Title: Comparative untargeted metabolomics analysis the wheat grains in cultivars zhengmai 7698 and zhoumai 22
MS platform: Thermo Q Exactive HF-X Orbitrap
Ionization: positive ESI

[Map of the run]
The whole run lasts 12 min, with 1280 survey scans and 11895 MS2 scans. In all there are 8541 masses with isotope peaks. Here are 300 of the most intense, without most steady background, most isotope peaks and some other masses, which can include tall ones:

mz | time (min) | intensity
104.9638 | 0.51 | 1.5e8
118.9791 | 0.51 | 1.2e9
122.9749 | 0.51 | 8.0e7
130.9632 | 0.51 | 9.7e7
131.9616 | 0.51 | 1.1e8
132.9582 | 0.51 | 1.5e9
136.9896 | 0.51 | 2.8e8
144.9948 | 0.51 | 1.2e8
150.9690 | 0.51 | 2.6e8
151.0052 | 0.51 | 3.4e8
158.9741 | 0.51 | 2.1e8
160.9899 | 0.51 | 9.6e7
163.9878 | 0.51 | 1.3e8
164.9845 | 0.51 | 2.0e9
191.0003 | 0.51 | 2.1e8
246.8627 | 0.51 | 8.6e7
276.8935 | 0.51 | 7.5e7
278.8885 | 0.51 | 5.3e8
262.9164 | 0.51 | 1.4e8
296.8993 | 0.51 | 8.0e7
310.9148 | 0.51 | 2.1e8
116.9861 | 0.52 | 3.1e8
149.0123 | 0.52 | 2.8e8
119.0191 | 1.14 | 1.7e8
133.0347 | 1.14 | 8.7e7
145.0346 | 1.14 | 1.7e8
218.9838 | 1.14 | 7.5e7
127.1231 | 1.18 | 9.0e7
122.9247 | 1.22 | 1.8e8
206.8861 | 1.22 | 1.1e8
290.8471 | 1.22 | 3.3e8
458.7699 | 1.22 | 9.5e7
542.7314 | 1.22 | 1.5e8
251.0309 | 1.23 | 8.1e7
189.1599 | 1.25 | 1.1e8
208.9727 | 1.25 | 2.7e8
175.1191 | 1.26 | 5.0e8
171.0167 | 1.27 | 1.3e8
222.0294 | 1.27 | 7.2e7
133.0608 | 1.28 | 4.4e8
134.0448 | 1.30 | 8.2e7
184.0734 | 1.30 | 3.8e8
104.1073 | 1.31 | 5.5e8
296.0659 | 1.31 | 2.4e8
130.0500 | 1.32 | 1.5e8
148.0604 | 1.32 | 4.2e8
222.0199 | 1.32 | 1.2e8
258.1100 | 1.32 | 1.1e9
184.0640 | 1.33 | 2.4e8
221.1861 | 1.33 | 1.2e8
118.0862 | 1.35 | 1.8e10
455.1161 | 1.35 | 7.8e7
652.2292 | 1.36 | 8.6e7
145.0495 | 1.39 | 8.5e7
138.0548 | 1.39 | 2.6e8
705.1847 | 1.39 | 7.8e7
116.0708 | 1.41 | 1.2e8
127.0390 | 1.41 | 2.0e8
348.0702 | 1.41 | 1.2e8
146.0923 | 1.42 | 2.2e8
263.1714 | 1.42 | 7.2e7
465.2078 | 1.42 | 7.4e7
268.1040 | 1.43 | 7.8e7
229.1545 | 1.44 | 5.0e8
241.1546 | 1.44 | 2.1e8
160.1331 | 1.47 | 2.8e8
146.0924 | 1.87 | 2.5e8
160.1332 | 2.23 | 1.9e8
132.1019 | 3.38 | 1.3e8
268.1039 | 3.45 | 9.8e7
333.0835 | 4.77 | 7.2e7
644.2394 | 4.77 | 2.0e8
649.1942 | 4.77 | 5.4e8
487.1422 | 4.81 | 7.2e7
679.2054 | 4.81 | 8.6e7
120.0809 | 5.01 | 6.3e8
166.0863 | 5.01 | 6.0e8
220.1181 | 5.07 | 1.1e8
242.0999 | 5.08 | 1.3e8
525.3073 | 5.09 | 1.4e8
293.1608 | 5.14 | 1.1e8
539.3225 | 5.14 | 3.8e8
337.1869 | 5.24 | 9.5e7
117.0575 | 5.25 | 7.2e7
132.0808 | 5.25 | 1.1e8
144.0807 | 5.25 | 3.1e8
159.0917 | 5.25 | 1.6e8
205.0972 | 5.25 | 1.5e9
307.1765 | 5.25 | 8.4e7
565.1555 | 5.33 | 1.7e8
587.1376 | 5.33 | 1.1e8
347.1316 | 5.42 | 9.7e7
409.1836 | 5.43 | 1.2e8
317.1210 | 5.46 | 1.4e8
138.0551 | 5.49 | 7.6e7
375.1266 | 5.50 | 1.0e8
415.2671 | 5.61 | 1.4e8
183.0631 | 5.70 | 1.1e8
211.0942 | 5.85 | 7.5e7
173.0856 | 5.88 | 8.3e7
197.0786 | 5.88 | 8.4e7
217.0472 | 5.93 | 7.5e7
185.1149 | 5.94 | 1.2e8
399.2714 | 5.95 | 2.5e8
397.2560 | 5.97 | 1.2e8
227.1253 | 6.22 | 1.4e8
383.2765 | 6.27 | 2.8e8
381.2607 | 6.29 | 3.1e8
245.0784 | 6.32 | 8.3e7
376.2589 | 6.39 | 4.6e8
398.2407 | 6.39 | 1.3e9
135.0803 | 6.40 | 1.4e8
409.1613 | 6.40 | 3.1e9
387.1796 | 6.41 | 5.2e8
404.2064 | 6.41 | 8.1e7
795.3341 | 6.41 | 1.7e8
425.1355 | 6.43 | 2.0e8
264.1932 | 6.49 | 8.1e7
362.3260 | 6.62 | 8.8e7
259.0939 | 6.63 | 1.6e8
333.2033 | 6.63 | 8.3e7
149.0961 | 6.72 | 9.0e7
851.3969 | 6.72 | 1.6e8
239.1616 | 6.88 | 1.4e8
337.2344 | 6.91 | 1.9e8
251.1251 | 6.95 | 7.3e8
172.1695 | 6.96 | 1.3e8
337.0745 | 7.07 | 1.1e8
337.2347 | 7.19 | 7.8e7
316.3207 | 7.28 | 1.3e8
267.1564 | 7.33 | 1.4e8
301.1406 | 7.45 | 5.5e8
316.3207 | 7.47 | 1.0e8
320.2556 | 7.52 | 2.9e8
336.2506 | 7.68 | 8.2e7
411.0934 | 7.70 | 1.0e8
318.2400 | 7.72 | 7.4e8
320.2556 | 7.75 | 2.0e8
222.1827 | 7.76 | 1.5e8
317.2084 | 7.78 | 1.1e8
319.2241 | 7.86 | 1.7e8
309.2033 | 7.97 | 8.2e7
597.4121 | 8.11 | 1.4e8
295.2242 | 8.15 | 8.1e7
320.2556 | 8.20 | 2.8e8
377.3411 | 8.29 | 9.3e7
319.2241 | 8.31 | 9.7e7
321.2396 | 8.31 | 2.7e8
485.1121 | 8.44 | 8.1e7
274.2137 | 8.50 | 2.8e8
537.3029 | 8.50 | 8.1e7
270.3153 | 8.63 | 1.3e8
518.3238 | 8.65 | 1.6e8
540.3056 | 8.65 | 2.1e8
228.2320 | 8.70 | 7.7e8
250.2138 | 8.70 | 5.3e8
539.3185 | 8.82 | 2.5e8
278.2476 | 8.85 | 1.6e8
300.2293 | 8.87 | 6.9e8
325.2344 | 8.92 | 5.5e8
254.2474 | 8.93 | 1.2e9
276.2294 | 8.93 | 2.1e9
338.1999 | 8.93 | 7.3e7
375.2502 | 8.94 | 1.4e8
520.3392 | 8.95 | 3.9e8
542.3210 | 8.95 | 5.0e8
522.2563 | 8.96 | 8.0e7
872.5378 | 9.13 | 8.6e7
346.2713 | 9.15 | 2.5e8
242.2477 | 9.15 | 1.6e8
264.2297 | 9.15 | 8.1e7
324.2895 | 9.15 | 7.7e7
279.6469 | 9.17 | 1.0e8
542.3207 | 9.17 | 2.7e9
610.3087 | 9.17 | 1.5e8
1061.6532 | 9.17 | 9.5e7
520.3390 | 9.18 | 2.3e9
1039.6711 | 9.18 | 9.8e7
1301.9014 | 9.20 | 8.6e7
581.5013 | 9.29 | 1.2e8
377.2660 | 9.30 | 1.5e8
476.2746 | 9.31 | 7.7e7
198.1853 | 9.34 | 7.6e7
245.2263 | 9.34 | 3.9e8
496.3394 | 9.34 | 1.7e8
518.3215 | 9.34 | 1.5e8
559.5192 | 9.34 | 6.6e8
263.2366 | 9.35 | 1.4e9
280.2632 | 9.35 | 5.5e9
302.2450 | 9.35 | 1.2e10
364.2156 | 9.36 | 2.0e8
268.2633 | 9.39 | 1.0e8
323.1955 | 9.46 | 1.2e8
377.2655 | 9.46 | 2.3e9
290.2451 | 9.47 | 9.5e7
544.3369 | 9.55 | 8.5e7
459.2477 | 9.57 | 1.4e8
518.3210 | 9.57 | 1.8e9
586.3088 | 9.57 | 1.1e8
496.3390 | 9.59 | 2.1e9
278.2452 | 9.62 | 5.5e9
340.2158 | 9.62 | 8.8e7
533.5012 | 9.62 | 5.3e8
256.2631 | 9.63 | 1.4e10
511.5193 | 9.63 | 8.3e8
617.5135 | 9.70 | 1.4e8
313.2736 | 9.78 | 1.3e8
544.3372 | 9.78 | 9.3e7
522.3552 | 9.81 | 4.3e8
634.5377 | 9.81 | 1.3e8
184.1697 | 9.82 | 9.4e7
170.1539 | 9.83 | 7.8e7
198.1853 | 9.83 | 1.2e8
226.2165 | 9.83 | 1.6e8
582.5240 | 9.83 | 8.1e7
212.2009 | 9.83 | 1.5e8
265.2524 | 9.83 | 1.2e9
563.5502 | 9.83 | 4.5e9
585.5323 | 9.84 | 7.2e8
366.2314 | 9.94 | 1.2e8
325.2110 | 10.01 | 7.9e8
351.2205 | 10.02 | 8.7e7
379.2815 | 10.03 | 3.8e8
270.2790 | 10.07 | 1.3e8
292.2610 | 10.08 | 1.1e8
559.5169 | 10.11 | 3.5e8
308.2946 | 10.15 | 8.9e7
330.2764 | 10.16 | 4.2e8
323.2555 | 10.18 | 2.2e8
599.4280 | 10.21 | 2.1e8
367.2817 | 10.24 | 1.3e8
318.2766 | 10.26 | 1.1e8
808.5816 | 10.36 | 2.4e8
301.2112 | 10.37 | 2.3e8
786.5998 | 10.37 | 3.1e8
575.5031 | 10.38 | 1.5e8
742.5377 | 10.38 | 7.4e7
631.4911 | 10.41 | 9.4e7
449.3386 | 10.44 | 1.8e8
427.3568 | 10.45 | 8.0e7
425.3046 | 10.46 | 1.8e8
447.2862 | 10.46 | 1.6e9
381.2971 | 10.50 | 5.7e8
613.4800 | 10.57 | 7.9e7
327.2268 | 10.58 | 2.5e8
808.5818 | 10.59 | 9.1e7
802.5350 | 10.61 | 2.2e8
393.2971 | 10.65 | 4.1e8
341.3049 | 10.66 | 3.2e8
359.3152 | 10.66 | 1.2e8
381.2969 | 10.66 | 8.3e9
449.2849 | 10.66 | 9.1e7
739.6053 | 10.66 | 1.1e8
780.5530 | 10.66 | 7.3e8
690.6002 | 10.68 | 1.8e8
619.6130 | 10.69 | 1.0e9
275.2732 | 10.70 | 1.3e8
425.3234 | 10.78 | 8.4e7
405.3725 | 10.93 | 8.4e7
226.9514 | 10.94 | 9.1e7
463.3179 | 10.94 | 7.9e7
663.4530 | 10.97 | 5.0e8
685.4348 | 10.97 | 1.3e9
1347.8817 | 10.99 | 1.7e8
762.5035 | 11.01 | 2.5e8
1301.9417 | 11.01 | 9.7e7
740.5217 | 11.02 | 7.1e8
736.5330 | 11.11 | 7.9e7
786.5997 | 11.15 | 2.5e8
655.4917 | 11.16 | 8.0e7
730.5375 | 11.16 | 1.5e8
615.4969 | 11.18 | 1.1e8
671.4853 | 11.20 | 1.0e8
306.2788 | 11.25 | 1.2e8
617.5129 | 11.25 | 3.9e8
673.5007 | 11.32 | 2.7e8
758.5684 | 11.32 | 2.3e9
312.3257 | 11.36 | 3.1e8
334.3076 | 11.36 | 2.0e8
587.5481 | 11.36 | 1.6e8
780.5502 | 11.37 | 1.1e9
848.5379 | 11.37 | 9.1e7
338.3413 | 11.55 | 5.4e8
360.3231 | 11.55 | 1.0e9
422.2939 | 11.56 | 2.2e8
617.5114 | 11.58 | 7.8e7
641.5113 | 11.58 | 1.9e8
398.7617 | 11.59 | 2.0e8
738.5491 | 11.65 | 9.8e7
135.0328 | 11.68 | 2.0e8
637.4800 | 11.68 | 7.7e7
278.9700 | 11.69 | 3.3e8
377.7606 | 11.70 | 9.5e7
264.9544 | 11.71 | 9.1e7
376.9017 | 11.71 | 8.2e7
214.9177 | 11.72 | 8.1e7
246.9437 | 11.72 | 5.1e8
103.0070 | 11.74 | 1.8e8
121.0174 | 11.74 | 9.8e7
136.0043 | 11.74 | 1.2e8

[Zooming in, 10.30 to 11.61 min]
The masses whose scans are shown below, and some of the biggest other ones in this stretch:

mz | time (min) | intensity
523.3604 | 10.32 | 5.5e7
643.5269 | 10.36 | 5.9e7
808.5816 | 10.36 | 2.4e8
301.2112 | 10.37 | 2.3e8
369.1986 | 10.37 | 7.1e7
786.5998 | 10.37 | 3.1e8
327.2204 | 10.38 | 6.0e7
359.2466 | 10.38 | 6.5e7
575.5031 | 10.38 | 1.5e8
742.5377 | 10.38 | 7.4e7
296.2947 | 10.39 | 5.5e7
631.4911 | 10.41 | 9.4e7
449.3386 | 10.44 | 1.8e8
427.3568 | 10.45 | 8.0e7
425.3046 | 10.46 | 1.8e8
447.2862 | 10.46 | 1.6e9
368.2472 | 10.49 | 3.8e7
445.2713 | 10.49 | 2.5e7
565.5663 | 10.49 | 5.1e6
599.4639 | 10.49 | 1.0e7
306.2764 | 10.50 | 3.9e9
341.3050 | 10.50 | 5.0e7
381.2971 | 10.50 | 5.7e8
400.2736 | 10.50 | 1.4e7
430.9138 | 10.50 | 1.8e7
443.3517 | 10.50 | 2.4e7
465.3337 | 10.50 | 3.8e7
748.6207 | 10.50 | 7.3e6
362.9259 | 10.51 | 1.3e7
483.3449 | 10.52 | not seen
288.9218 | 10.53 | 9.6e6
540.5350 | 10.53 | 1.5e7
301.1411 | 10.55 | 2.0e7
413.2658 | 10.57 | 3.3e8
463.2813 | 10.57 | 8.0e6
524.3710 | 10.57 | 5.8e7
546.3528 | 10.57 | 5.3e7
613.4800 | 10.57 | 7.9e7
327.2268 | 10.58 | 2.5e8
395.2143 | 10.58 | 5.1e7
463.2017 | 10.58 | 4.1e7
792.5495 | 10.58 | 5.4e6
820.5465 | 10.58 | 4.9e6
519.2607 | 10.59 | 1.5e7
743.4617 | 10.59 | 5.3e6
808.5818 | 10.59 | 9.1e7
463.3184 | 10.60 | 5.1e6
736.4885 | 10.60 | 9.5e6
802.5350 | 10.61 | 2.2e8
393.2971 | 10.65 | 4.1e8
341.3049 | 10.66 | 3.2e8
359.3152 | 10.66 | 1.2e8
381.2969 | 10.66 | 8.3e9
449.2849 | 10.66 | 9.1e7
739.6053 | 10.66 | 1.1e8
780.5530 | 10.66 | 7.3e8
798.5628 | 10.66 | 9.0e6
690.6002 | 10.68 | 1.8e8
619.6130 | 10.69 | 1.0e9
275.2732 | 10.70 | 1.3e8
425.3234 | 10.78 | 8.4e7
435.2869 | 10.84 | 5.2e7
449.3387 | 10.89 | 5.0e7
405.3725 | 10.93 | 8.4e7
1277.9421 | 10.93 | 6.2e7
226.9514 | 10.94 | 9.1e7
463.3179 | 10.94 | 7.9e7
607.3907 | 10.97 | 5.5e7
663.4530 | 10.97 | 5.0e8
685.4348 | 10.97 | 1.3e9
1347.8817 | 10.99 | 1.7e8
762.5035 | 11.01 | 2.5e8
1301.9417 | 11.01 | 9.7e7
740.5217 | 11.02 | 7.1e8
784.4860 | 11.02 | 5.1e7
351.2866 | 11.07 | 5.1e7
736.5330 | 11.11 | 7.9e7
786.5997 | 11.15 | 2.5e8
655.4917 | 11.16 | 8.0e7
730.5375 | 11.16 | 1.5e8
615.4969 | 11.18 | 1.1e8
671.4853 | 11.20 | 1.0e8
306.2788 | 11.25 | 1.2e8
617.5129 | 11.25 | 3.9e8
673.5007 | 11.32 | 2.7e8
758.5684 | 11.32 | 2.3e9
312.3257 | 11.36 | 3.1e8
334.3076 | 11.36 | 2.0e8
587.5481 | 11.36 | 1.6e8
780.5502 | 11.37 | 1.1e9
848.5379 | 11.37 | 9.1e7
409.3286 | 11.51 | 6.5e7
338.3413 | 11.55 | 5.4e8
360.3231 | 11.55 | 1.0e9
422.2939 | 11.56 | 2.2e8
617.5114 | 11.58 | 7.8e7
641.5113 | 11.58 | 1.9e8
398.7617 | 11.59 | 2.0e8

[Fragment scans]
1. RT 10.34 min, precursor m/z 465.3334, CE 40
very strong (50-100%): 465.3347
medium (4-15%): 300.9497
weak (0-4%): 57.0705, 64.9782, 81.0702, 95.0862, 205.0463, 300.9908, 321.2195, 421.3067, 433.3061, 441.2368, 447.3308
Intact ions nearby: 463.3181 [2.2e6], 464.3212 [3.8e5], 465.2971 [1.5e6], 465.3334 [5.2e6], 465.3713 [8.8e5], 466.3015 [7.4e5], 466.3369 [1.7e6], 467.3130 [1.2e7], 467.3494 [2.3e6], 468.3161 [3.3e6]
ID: Best ion formula, uncertain: C29H46NaO3+. Another ion of the same compound would help confirm this.

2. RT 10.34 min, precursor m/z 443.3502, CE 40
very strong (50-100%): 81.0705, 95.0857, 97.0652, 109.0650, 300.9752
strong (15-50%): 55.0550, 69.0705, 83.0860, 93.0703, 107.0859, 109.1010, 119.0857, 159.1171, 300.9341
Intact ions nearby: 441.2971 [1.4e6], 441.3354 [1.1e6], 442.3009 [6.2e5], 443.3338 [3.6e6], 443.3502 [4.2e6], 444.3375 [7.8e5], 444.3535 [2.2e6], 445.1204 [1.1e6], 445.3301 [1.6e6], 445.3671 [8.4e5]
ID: Best ion formula, uncertain: C29H47O3+. Likely class: Steroids and steroid derivatives.
Ranked candidates for C29H46O3 [M+H]+:
- CCC(CCC(C)C1CCC2C3CCC4=CC(=O)CCC4(C)C3CCC12C)C(C)C(=O)O (0.15)
- Testosterone decanoate, CCCCCCCCCC(=O)OC1CCC2C3CCC4=CC(=O)CCC4(C)C3CCC12C (0.09)
- CC(=O)OC(CCC(C)C1CCC2C3CCC4=CC(=O)CCC4(C)C3CCC12C)C(C)C (0.06)
- CC(C)CCCCCCC(=O)OC1CCC2C3CCC4=CC(=O)CCC4(C)C3CCC12C (0.05)
- CC(CCCC(C)C1CCC2C3CCC4=CC(=O)CCC4(C)C3CCC12C)C1OCCO1 (0.04)
- other (0.61)
Peak assignments:
- 159.1171 C12H15+
- 119.0857 C9H11+
- 109.1010 C8H13+
- 109.0650 C7H9O+
- 107.0859 C8H11+
- 97.0652 C6H9O+
- 95.0857 C7H11+
- 93.0703 C7H9+
- 83.0860 C6H11+
- 81.0705 C6H9+
- 69.0705 C5H9+
- 55.0550 C4H7+

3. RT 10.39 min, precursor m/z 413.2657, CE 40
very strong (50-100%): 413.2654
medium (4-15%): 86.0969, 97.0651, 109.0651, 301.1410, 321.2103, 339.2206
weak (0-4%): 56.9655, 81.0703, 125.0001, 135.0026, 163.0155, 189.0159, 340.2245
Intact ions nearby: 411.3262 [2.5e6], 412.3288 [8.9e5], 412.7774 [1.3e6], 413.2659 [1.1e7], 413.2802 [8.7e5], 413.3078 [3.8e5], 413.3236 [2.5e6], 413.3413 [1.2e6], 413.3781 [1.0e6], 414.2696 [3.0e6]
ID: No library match. Formula: undetermined. Small ions: 109.0651 C7H9O+, 97.0651 C6H9O+, 86.0969 C5H12N+, 81.0703 C6H9+.

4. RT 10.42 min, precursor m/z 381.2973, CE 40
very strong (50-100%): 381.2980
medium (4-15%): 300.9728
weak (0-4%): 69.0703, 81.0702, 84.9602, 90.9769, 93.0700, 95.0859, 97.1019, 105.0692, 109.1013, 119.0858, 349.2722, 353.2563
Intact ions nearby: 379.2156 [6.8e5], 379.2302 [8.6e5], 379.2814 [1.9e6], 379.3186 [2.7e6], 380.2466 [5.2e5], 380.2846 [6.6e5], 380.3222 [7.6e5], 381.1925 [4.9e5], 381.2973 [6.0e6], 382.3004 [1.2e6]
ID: Composition C21H42NaO4+; not identified further. Likely class: Glycerolipids. Another ion of the same compound would help confirm this.
Peak assignments:
- 381.2980 C21H42NaO4+ (precursor)
- 349.2722 C20H38NaO3+ (CH4O lost)
- 119.0858 C9H11+
- 109.1013 C8H13+
- 105.0692 C8H9+
- 97.1019 C7H13+
- 95.0859 C7H11+
- 93.0700 C7H9+
- 81.0702 C6H9+
- 69.0703 C5H9+

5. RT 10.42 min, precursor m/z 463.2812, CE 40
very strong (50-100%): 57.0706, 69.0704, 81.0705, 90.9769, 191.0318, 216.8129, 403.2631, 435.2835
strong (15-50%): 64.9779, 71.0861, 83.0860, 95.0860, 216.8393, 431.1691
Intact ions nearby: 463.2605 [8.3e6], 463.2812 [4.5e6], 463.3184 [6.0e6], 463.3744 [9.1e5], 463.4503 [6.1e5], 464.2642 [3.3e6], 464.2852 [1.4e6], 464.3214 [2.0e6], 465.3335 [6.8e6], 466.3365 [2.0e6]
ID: Best ion formula, uncertain: C28H40NaO4+. Another ion of the same compound would help confirm this. The spectrum may be mixed.
Peak assignments:
- 191.0318 C8H8NaO4+
- 95.0860 C7H11+
- 83.0860 C6H11+
- 81.0705 C6H9+
- 71.0861 C5H11+
- 69.0704 C5H9+
- 57.0706 C4H9+

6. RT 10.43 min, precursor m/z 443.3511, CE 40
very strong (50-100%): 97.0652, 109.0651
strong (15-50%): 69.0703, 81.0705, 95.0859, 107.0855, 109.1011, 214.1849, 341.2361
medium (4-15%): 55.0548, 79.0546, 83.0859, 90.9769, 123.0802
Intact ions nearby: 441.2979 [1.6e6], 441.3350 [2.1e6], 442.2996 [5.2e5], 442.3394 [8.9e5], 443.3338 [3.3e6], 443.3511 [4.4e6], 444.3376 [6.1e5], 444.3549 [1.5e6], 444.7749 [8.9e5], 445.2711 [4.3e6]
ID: C29H47O3+; most likely C29H46O3 as [M+H]+. No structure assigned. Likely class: Steroids and steroid derivatives.
Ranked candidates for C29H46O3 [M+H]+:
- C=CC(CCC(C)C1CCC2C3CCC4=CC(=O)CCC4(C)C3CCC12C)(OO)C(C)C (0.26)
- CC12CCC(=O)C=C1CCC1C2CCC2(C)C(CCCCCCCCCC(=O)O)CCC12 (0.04)
- Testosterone decanoate, CCCCCCCCCC(=O)OC1CCC2C3CCC4=CC(=O)CCC4(C)C3CCC12C (0.04)
- CCC(CCC(C)C1CCC2C3CCC4=CC(=O)CCC4(C)C3CCC12C)C(C)C(=O)O (0.03)
- other (0.63)
Peak assignments:
- 123.0802 C8H11O+
- 109.1011 C8H13+
- 109.0651 C7H9O+
- 107.0855 C8H11+
- 97.0652 C6H9O+
- 95.0859 C7H11+
- 83.0859 C6H11+
- 81.0705 C6H9+
- 79.0546 C6H7+
- 69.0703 C5H9+
- 55.0548 C4H7+

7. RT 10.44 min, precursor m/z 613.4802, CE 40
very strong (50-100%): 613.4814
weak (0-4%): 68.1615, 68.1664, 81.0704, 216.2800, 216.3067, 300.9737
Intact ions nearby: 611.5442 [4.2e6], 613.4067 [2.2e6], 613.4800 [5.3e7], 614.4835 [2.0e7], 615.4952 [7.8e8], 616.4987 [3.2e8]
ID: Composition C37H66NaO5+; not identified further. Another ion of the same compound would help confirm this.

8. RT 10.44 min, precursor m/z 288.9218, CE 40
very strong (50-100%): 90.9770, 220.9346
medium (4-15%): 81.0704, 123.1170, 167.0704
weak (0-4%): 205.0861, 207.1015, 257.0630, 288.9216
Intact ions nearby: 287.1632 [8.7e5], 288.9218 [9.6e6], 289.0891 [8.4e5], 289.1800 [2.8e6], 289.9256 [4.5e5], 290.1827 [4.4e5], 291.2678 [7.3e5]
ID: Likely inorganic or metal-containing ion.

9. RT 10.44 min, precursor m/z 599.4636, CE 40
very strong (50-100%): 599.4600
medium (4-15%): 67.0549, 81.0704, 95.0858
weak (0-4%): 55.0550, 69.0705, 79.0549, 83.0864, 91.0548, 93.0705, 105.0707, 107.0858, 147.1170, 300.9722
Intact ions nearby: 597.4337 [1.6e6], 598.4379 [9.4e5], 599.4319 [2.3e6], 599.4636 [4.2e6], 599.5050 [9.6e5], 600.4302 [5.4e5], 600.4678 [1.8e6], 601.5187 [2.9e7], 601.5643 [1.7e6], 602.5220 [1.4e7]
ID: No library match. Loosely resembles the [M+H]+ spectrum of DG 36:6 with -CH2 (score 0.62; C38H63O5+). Formula: undetermined. Small ions: 147.1170 C11H15+, 107.0858 C8H11+, 105.0707 C8H9+, 95.0858 C7H11+, 93.0705 C7H9+, 91.0548 C7H7+, 83.0864 C6H11+, 81.0704 C6H9+, 79.0549 C6H7+, 69.0705 C5H9+, 67.0549 C5H7+, 55.0550 C4H7+. Commonly read as 91.0548 (benzyl or tropylium), though other structures fit.

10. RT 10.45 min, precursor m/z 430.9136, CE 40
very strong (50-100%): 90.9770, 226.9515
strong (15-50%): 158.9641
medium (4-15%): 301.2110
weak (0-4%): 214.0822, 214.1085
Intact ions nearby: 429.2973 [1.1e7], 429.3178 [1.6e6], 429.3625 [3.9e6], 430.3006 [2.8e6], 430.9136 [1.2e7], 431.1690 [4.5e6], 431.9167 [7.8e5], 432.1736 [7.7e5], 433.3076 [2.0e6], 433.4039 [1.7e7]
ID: Likely salt cluster ion.

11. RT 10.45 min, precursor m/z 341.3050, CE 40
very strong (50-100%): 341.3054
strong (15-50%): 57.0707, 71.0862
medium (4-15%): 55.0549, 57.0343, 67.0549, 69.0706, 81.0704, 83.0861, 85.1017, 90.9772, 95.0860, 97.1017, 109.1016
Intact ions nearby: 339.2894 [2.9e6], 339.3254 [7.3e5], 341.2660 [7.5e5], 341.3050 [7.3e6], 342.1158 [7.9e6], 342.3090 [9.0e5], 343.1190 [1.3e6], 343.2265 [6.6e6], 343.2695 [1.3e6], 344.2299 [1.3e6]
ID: Likely the lipid MG 18:0 (C21H42O4, [M+H-H2O]+).
Peak assignments:
- 341.3054 C21H41O3+ (precursor)
- 109.1016 C8H13+
- 97.1017 C7H13+
- 95.0860 C7H11+
- 85.1017 C6H13+
- 83.0861 C6H11+
- 81.0704 C6H9+
- 71.0862 C5H11+
- 69.0706 C5H9+
- 67.0549 C5H7+
- 57.0707 C4H9+
- 57.0343 C3H5O+
- 55.0549 C4H7+

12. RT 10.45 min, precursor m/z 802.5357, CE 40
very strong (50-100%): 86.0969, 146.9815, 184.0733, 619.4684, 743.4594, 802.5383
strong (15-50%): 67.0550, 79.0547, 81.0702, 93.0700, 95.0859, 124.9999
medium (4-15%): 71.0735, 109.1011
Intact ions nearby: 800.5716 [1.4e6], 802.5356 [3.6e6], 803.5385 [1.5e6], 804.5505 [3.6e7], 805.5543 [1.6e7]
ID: Composition C44H78NNaO8P+; not identified further. Likely class: Glycerophospholipids.
Peak assignments:
- 802.5383 C44H78NNaO8P+ (precursor)
- 146.9815 C2H5NaO4P+
- 109.1011 C8H13+
- 95.0859 C7H11+
- 93.0700 C7H9+
- 86.0969 C5H12N+
- 81.0702 C6H9+
- 79.0547 C6H7+
- 67.0550 C5H7+

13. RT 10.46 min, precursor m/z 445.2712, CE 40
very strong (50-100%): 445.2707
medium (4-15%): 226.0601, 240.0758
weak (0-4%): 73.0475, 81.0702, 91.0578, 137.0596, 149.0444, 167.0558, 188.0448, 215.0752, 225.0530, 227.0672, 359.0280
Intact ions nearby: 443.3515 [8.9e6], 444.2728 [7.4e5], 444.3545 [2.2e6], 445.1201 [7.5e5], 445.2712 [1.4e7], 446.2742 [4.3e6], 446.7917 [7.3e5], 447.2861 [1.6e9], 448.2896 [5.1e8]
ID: C28H38NaO3+; most likely C28H38O3 as [M+Na]+. No structure assigned.
Peak assignments:
- 445.2707 C28H38NaO3+ (precursor)
- 240.0758 C13H13NaO3+•
- 226.0601 C12H11NaO3+•
- 225.0530 C12H10NaO3+
- 188.0448 C9H9NaO3+•
- 137.0596 C8H9O2+
- 81.0702 C6H9+

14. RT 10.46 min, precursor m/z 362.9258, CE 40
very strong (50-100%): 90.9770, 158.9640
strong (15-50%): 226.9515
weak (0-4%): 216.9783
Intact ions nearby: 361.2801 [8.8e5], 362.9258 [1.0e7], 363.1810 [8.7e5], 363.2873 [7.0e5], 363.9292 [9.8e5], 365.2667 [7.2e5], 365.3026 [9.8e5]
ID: Likely salt cluster ion.

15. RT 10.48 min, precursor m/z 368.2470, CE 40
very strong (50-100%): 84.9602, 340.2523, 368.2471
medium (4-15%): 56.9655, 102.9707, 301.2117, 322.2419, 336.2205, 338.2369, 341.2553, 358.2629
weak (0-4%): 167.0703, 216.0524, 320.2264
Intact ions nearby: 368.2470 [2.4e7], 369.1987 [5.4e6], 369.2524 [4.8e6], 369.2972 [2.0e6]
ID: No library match. Formula: undetermined. Mass differences fit CO to 340.2523, CH2O2 to 322.2419.

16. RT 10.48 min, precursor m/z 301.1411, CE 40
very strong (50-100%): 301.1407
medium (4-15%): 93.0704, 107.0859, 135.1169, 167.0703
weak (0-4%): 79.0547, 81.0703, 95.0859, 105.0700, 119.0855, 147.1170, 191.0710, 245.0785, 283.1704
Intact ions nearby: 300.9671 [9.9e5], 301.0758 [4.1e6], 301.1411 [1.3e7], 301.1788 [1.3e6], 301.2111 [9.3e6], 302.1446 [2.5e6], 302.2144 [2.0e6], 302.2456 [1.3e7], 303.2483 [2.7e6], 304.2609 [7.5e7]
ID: C16H22NaO4+; most likely C16H22O4 as [M+Na]+. No structure assigned. The spectrum may be mixed.
Ranked candidates for C16H22O4 [M+Na]+:
- Diisobutyl phthalate, CC(C)COC(=O)c1ccccc1C(=O)OCC(C)C (0.06)
- Dibutyl terephthalate, CCCCOC(=O)c1ccc(C(=O)OCCCC)cc1 (0.04)
- CCC(C)C(O)=C1C(=O)C(CC=C(C)C)C(=O)C=C1O (0.03)
- other (0.87)
Peak assignments:
- 301.1407 C16H22NaO4+ (precursor)
- 245.0785 C12H14NaO4+ (C4H8 lost)
- 191.0710 C11H11O3+
- 167.0703 C9H11O3+
- 147.1170 C11H15+
- 135.1169 C10H15+
- 119.0855 C9H11+
- 107.0859 C8H11+
- 105.0700 C8H9+
- 95.0859 C7H11+
- 93.0704 C7H9+
- 81.0703 C6H9+
- 79.0547 C6H7+

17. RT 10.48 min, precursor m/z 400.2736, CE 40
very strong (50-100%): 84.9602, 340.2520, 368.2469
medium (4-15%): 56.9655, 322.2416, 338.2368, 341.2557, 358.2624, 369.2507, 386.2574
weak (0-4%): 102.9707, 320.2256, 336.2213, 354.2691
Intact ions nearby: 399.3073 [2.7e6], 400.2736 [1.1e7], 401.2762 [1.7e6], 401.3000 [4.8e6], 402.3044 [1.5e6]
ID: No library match. Formula: undetermined. Mass differences fit CH4O to 368.2469, C2H4O2 to 340.2520.

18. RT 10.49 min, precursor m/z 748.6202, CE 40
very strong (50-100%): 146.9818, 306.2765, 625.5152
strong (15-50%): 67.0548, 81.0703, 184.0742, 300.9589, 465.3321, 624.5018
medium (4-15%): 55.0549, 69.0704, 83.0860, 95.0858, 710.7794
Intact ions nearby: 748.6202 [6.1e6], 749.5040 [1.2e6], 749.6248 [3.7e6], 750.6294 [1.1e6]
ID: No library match. Formula: undetermined. Small ions: 95.0858 C7H11+, 83.0860 C6H11+, 81.0703 C6H9+, 69.0704 C5H9+, 67.0548 C5H7+, 55.0549 C4H7+.

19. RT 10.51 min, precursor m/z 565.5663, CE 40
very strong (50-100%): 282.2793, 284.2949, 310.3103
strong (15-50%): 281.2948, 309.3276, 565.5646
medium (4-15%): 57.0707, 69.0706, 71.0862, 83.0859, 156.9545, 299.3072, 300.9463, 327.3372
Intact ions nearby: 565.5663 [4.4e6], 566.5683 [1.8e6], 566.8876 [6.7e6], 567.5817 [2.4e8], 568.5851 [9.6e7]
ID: C36H73N2O2+; most likely C36H72N2O2 as [M+H]+. No structure assigned.
Ranked candidates for C36H72N2O2 [M+H]+:
- N-[2-(hexadecanoylamino)ethyl]octadecanamide, CCCCCCCCCCCCCCCCCC(=O)NCCNC(=O)CCCCCCCCCCCCCCC (0.10)
- CCCCCCCCCCCCCCCCCC(=O)NC(C)NC(=O)CCCCCCCCCCCCCCC (in silico) (0.09)
- CCCCCCCCCCCCCCCCCC(=O)NCCCCCCCCCCCCCCCCCC(N)=O (in silico) (0.04)
- other (0.77)
Peak assignments:
- 565.5646 C36H73N2O2+ (precursor)
- 327.3372 C20H43N2O+
- 310.3103 C20H40NO+
- 309.3276 C20H41N2+
- 299.3072 C18H39N2O+
- 284.2949 C18H38NO+
- 282.2793 C18H36NO+
- 281.2948 C18H37N2+
- 83.0859 C6H11+
- 71.0862 C5H11+
- 69.0706 C5H9+
- 57.0707 C4H9+

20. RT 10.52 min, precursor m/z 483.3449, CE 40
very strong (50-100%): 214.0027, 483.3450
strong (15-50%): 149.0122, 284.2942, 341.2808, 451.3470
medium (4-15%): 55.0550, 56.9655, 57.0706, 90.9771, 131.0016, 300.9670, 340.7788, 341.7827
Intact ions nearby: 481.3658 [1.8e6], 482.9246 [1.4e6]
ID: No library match. Formula: undetermined. Small ions: 57.0706 C4H9+, 55.0550 C4H7+.

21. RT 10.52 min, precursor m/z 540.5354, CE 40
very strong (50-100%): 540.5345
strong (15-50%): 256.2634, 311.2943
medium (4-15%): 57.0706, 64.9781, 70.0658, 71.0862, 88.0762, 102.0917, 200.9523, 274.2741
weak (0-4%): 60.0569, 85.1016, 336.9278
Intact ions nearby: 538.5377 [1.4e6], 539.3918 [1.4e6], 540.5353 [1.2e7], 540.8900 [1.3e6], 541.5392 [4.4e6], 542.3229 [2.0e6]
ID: Composition C34H70NO3+; not identified further.
Ranked candidates for C34H69NO3 [M+H]+:
- 2-[dodecyl(2-hydroxyethyl)amino]ethyl octadecanoate, CCCCCCCCCCCCCCCCCC(=O)OCCN(CCO)CCCCCCCCCCCC (0.14)
- other (0.86)
Peak assignments:
- 540.5345 C34H70NO3+ (precursor)
- 311.2943 C20H39O2+
- 274.2741 C16H36NO2+
- 256.2634 C16H34NO+
- 102.0917 C5H12NO+
- 88.0762 C4H10NO+
- 85.1016 C6H13+
- 71.0862 C5H11+
- 70.0658 C4H8N+
- 57.0706 C4H9+

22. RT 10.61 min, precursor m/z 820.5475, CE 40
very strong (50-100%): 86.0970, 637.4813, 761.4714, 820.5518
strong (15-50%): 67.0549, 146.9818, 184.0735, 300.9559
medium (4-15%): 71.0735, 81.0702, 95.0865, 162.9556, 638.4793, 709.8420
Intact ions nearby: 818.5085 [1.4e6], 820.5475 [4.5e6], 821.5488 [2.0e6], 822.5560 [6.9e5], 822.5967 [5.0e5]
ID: Best ion formula, uncertain: C44H80NNaO9P+.
Peak assignments:
- 820.5518 C44H80NNaO9P+ (precursor)
- 761.4714 C41H71NaO9P+ (C3H9N lost)
- 146.9818 C2H5NaO4P+
- 95.0865 C7H11+
- 86.0970 C5H12N+
- 81.0702 C6H9+
- 67.0549 C5H7+

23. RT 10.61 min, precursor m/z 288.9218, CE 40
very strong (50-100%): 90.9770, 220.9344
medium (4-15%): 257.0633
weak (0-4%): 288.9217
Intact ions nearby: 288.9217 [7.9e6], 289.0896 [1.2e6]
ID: Likely inorganic or metal-containing ion.

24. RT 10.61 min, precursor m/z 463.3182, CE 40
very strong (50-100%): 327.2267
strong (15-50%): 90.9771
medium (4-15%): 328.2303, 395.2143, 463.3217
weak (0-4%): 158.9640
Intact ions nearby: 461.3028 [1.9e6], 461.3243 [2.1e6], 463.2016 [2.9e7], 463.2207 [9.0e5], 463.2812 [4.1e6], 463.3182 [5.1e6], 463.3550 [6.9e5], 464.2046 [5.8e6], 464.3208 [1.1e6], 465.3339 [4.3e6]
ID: Composition C29H44NaO3+; not identified further. Another ion of the same compound would help confirm this. The spectrum may be mixed.

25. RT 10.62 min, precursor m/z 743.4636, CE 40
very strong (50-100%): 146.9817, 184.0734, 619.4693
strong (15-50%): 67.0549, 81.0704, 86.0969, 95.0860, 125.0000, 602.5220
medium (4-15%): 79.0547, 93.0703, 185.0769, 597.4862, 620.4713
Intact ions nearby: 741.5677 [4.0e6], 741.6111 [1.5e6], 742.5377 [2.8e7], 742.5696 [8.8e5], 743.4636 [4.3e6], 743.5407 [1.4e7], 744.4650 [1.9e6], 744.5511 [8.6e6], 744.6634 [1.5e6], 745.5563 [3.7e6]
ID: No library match. Formula: undetermined. Small ions: 95.0860 C7H11+, 93.0703 C7H9+, 86.0969 C5H12N+, 81.0704 C6H9+, 79.0547 C6H7+, 67.0549 C5H7+. The spectrum may be mixed.

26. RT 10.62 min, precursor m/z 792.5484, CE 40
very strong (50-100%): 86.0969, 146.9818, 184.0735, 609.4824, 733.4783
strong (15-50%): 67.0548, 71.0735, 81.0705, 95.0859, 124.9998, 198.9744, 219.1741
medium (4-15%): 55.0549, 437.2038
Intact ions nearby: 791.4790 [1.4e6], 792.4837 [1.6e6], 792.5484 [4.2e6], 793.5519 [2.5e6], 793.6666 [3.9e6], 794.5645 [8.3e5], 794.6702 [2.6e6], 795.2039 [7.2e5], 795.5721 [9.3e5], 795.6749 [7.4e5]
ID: Composition C43H80NNaO8P+; not identified further. Likely class: Glycerophospholipids. Another ion of the same compound would help confirm this.
Peak assignments:
- 733.4783 C40H71NaO8P+ (C3H9N lost)
- 219.1741 C15H23O+
- 146.9818 C2H5NaO4P+
- 95.0859 C7H11+
- 86.0969 C5H12N+
- 81.0705 C6H9+
- 67.0548 C5H7+
- 55.0549 C4H7+

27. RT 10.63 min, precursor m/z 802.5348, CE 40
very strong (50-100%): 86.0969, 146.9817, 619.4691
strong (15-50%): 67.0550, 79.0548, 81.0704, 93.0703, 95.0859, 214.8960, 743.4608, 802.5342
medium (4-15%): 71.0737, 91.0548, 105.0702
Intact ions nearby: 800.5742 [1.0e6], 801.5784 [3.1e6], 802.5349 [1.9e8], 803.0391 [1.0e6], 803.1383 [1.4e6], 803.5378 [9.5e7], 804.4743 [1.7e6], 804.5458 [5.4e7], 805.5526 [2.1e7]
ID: Composition C44H78NNaO8P+; not identified further. Likely class: Glycerophospholipids.
Peak assignments:
- 802.5342 C44H78NNaO8P+ (precursor)
- 743.4608 C41H69NaO8P+ (C3H9N lost)
- 146.9817 C2H5NaO4P+
- 105.0702 C8H9+
- 95.0859 C7H11+
- 93.0703 C7H9+
- 91.0548 C7H7+
- 86.0969 C5H12N+
- 81.0704 C6H9+
- 79.0548 C6H7+
- 67.0550 C5H7+

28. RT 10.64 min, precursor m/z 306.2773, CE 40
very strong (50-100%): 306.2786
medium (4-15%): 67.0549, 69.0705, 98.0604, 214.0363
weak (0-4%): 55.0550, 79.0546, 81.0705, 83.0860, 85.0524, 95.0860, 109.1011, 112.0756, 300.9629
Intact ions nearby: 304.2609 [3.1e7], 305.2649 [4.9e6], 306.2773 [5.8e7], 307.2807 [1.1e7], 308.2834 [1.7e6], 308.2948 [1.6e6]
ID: C20H36NO+; most likely C20H35NO as [M+H]+. No structure assigned.
Peak assignments:
- 306.2786 C20H36NO+ (precursor)
- 112.0756 C6H10NO+
- 109.1011 C8H13+
- 98.0604 C5H8NO+
- 95.0860 C7H11+
- 83.0860 C6H11+
- 81.0705 C6H9+
- 79.0546 C6H7+
- 69.0705 C5H9+
- 67.0549 C5H7+
- 55.0550 C4H7+

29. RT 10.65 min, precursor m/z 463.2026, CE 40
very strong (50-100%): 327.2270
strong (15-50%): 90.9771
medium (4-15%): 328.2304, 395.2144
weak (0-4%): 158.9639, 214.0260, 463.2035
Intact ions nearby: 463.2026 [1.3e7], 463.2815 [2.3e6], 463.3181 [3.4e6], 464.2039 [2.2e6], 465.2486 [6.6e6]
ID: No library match. Formula: undetermined.

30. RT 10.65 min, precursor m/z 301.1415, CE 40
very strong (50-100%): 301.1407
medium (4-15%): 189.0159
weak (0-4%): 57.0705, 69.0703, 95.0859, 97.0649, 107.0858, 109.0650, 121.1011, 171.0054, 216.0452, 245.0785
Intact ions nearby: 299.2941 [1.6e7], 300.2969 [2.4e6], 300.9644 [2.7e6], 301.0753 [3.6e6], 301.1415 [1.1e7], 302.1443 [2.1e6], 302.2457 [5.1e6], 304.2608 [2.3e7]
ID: C16H22NaO4+; most likely C16H22O4 as [M+Na]+. No structure assigned. Likely class: Benzene and substituted derivatives.
Peak assignments:
- 301.1407 C16H22NaO4+ (precursor)
- 245.0785 C12H14NaO4+ (C4H8 lost)
- 189.0159 C8H6NaO4+
- 121.1011 C9H13+
- 109.0650 C7H9O+
- 107.0858 C8H11+
- 97.0649 C6H9O+
- 95.0859 C7H11+
- 69.0703 C5H9+
- 57.0705 C4H9+

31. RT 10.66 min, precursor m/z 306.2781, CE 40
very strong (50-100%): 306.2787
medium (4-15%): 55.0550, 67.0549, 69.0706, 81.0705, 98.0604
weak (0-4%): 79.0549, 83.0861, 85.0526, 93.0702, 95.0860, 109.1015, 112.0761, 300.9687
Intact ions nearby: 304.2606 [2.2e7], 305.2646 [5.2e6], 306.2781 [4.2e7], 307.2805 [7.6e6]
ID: C20H36NO+; most likely C20H35NO as [M+H]+. No structure assigned.
Peak assignments:
- 306.2787 C20H36NO+ (precursor)
- 112.0761 C6H10NO+
- 109.1015 C8H13+
- 98.0604 C5H8NO+
- 95.0860 C7H11+
- 93.0702 C7H9+
- 83.0861 C6H11+
- 81.0705 C6H9+
- 79.0549 C6H7+
- 69.0706 C5H9+
- 67.0549 C5H7+
- 55.0550 C4H7+

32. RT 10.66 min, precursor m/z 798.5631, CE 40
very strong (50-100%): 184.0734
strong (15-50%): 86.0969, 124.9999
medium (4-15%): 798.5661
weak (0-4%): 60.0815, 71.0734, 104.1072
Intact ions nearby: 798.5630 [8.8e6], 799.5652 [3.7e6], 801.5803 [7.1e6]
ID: Lipid PC 36:4;O (C44H80NO9P, [M+H]+); chains and positions are not fixed.
Peak assignments:
- 798.5661 C44H81NO9P+ (precursor)
- 184.0734 C5H15NO4P+
- 124.9999 C2H6O4P+
- 86.0969 C5H12N+

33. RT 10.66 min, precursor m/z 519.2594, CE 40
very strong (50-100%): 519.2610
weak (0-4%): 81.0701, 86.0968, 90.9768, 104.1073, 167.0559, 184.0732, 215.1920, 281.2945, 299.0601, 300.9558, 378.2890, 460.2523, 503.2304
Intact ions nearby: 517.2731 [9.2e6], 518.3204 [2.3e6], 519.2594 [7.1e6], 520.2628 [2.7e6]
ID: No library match. Formula: undetermined. Small ions: 104.1073 C5H14NO+, 86.0968 C5H12N+, 81.0701 C6H9+. Commonly read as 104.1073 (choline), though other structures fit.

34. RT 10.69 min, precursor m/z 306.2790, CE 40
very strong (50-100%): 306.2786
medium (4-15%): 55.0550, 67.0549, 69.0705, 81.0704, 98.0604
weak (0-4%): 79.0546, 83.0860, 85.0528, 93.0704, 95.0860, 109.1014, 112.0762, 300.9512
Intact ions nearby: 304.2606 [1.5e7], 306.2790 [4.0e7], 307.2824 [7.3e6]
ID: C20H36NO+; most likely C20H35NO as [M+H]+. No structure assigned.
Peak assignments:
- 306.2786 C20H36NO+ (precursor)
- 112.0762 C6H10NO+
- 109.1014 C8H13+
- 98.0604 C5H8NO+
- 95.0860 C7H11+
- 93.0704 C7H9+
- 83.0860 C6H11+
- 81.0704 C6H9+
- 79.0546 C6H7+
- 69.0705 C5H9+
- 67.0549 C5H7+
- 55.0550 C4H7+

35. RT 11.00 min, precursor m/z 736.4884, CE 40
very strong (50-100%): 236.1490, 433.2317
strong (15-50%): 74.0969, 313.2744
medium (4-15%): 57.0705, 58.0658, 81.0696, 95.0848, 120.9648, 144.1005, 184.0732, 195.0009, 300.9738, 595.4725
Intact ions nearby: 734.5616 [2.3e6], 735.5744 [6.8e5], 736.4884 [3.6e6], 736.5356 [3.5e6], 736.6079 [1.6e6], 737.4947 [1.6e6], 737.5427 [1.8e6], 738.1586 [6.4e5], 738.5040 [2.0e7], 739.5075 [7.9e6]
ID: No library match. Formula: undetermined. Small ions: 81.0696 C6H9+, 74.0969 C4H12N+, 58.0658 C3H8N+, 57.0705 C4H9+. The spectrum may be mixed.

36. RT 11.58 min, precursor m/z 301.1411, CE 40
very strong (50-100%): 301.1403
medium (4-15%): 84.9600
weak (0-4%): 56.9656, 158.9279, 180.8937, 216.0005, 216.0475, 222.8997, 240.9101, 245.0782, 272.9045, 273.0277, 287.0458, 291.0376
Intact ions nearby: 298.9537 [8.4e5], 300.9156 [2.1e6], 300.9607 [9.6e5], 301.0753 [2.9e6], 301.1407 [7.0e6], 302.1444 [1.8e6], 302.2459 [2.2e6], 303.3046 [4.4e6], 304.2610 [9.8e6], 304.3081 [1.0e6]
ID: Best ion formula, uncertain: C16H22NaO4+. A better scan would help confirm this.

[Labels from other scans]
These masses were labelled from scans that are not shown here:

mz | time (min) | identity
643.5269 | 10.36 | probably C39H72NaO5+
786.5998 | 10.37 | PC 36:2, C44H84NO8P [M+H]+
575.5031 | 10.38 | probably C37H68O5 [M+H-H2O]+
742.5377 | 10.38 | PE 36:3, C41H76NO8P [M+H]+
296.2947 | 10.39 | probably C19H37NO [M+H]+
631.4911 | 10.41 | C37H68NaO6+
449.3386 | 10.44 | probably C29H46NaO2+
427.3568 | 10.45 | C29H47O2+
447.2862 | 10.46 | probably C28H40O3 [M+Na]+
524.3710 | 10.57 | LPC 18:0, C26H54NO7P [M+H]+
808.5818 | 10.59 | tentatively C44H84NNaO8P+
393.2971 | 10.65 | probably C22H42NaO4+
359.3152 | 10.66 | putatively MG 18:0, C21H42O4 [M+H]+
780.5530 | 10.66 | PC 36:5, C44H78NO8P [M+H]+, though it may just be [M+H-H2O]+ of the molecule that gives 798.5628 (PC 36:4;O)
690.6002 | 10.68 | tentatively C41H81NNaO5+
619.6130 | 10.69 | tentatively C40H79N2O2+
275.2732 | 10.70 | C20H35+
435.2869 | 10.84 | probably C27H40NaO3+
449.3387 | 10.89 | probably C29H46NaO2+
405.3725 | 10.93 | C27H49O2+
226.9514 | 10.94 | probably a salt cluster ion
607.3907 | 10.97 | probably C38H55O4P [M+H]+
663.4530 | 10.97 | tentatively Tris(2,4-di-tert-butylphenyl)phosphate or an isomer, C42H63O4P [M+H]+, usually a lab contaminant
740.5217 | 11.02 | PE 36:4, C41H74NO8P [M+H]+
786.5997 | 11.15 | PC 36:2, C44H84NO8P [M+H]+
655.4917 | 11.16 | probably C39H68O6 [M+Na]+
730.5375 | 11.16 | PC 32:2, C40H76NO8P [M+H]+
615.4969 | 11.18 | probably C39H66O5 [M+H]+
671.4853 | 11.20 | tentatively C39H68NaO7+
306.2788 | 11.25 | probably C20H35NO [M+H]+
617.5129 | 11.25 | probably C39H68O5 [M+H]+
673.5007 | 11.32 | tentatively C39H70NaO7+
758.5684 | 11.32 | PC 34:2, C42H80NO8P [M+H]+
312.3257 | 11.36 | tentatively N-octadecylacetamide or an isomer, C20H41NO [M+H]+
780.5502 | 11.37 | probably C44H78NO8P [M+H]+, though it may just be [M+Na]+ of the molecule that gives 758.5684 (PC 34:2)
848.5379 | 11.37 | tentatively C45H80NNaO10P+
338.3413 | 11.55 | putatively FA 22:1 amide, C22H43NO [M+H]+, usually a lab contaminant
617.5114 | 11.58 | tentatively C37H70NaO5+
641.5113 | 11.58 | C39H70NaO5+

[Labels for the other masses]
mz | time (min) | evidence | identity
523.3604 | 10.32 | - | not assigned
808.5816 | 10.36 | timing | probably [M+Na]+ of the molecule that gives 786.5998 (PC 36:2)
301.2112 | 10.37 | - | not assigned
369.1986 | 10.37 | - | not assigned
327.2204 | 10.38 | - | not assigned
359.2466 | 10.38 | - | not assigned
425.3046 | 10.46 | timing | probably [M+H]+ of the molecule that gives 447.2862 (C28H40O3)
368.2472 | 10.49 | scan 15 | not assigned
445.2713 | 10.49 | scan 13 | probably C28H38O3 [M+Na]+
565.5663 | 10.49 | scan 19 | probably C36H72N2O2 [M+H]+
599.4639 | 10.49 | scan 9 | not assigned
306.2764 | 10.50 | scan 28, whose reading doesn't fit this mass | not assigned
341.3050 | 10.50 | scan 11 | likely MG 18:0, C21H42O4 [M+H-H2O]+
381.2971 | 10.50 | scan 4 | probably C21H42NaO4+
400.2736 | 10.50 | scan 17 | not assigned
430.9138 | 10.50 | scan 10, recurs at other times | probably a salt cluster ion (perhaps background, or a peak's tail)
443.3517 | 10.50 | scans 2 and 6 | probably C29H46O3 [M+H]+
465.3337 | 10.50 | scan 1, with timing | probably [M+Na]+ of the molecule that gives 443.3517 (C29H46O3)
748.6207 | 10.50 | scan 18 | not assigned
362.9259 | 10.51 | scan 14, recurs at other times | probably a salt cluster ion (perhaps background, or a peak's tail)
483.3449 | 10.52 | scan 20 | not assigned
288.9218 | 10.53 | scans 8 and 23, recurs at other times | probably an inorganic or metal-containing ion (perhaps background, or a peak's tail)
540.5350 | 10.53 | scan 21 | C34H70NO3+
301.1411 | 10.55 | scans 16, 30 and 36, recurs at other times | probably C16H22O4 [M+Na]+ (the spectrum may be mixed) (perhaps background, or a peak's tail)
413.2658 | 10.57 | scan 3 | not assigned
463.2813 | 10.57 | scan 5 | tentatively C28H40NaO4+ (the spectrum may be mixed)
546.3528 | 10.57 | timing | probably [M+Na]+ of the molecule that gives 524.3710 (LPC 18:0)
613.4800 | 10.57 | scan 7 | probably C37H66NaO5+
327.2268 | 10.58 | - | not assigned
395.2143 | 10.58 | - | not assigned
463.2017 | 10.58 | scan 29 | not assigned
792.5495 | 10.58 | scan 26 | probably C43H80NNaO8P+
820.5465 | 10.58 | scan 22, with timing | probably [M+Na]+ of the molecule that gives 798.5628 (PC 36:4;O)
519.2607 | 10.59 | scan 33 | not assigned
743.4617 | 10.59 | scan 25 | not assigned
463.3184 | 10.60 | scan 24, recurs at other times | probably C29H44NaO3+ (the spectrum may be mixed) (perhaps background, or a peak's tail)
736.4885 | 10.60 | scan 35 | not assigned
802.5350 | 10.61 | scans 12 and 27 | C44H78NNaO8P+
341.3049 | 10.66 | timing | probably [M+H-H2O]+ of the molecule that gives 359.3152 (putatively MG 18:0)
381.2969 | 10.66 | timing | probably [M+Na]+ of the molecule that gives 359.3152 (putatively MG 18:0)
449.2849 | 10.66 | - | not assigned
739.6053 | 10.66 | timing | probably [2M+Na]+ of the molecule that gives 359.3152 (putatively MG 18:0)
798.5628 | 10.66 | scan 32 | PC 36:4;O, C44H80NO9P [M+H]+
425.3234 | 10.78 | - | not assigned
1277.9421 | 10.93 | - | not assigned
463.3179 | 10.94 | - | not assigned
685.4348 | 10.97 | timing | probably [M+Na]+ of the molecule that gives 663.4530 (tentatively Tris(2,4-di-tert-butylphenyl)phosphate or an isomer), usually a lab contaminant
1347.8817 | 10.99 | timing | probably [2M+Na]+ of the molecule that gives 663.4530 (tentatively Tris(2,4-di-tert-butylphenyl)phosphate or an isomer), usually a lab contaminant
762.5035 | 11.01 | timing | probably [M+Na]+ of the molecule that gives 740.5217 (PE 36:4)
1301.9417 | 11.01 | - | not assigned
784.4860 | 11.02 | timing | probably [M+2Na-H]+ of the molecule that gives 740.5217 (PE 36:4)
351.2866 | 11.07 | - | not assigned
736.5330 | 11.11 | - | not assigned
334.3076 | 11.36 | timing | probably [M+Na]+ of the molecule that gives 312.3257 (tentatively N-octadecylacetamide or an isomer)
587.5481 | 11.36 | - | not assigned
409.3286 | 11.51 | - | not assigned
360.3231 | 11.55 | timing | probably [M+Na]+ of the molecule that gives 338.3413 (putatively FA 22:1 amide), usually a lab contaminant
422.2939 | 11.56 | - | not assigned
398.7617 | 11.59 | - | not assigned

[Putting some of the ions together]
- At 10.37 min, 2 masses probably come from one molecule, PC 36:2 (C44H84NO8P): 786.5998 [M+H]+ and 808.5816 [M+Na]+.
- At 10.46 min, 2 masses probably come from one molecule, C28H40O3: 447.2862 [M+Na]+ and 425.3046 [M+H]+.
- At 10.50 min, 2 masses probably come from one molecule, C29H46O3: 443.3517 [M+H]+ and 465.3337 [M+Na]+.
- At 10.57 min, 2 masses probably come from one molecule, LPC 18:0 (C26H54NO7P): 524.3710 [M+H]+ and 546.3528 [M+Na]+.
- At 10.66 min, 2 masses probably come from one molecule, PC 36:4;O (C44H80NO9P): 798.5628 [M+H]+ and 820.5465 [M+Na]+.
- At 10.66 min, 4 masses probably come from one molecule, putatively MG 18:0 (C21H42O4): 359.3152 [M+H]+, 381.2969 [M+Na]+, 341.3049 [M+H-H2O]+ and 739.6053 [2M+Na]+.
- At 10.97 min, 3 masses probably come from one molecule, tentatively Tris(2,4-di-tert-butylphenyl)phosphate or an isomer (C42H63O4P), usually a lab contaminant: 663.4530 [M+H]+, 685.4348 [M+Na]+ and 1347.8817 [2M+Na]+.
- At 11.02 min, 3 masses probably come from one molecule, PE 36:4 (C41H74NO8P): 740.5217 [M+H]+, 762.5035 [M+Na]+ and 784.4860 [M+2Na-H]+.
- At 11.36 min, 2 masses probably come from one molecule, tentatively N-octadecylacetamide or an isomer (C20H41NO): 312.3257 [M+H]+ and 334.3076 [M+Na]+.
- At 11.55 min, 2 masses probably come from one molecule, putatively FA 22:1 amide (C22H43NO), usually a lab contaminant: 338.3413 [M+H]+ and 360.3231 [M+Na]+.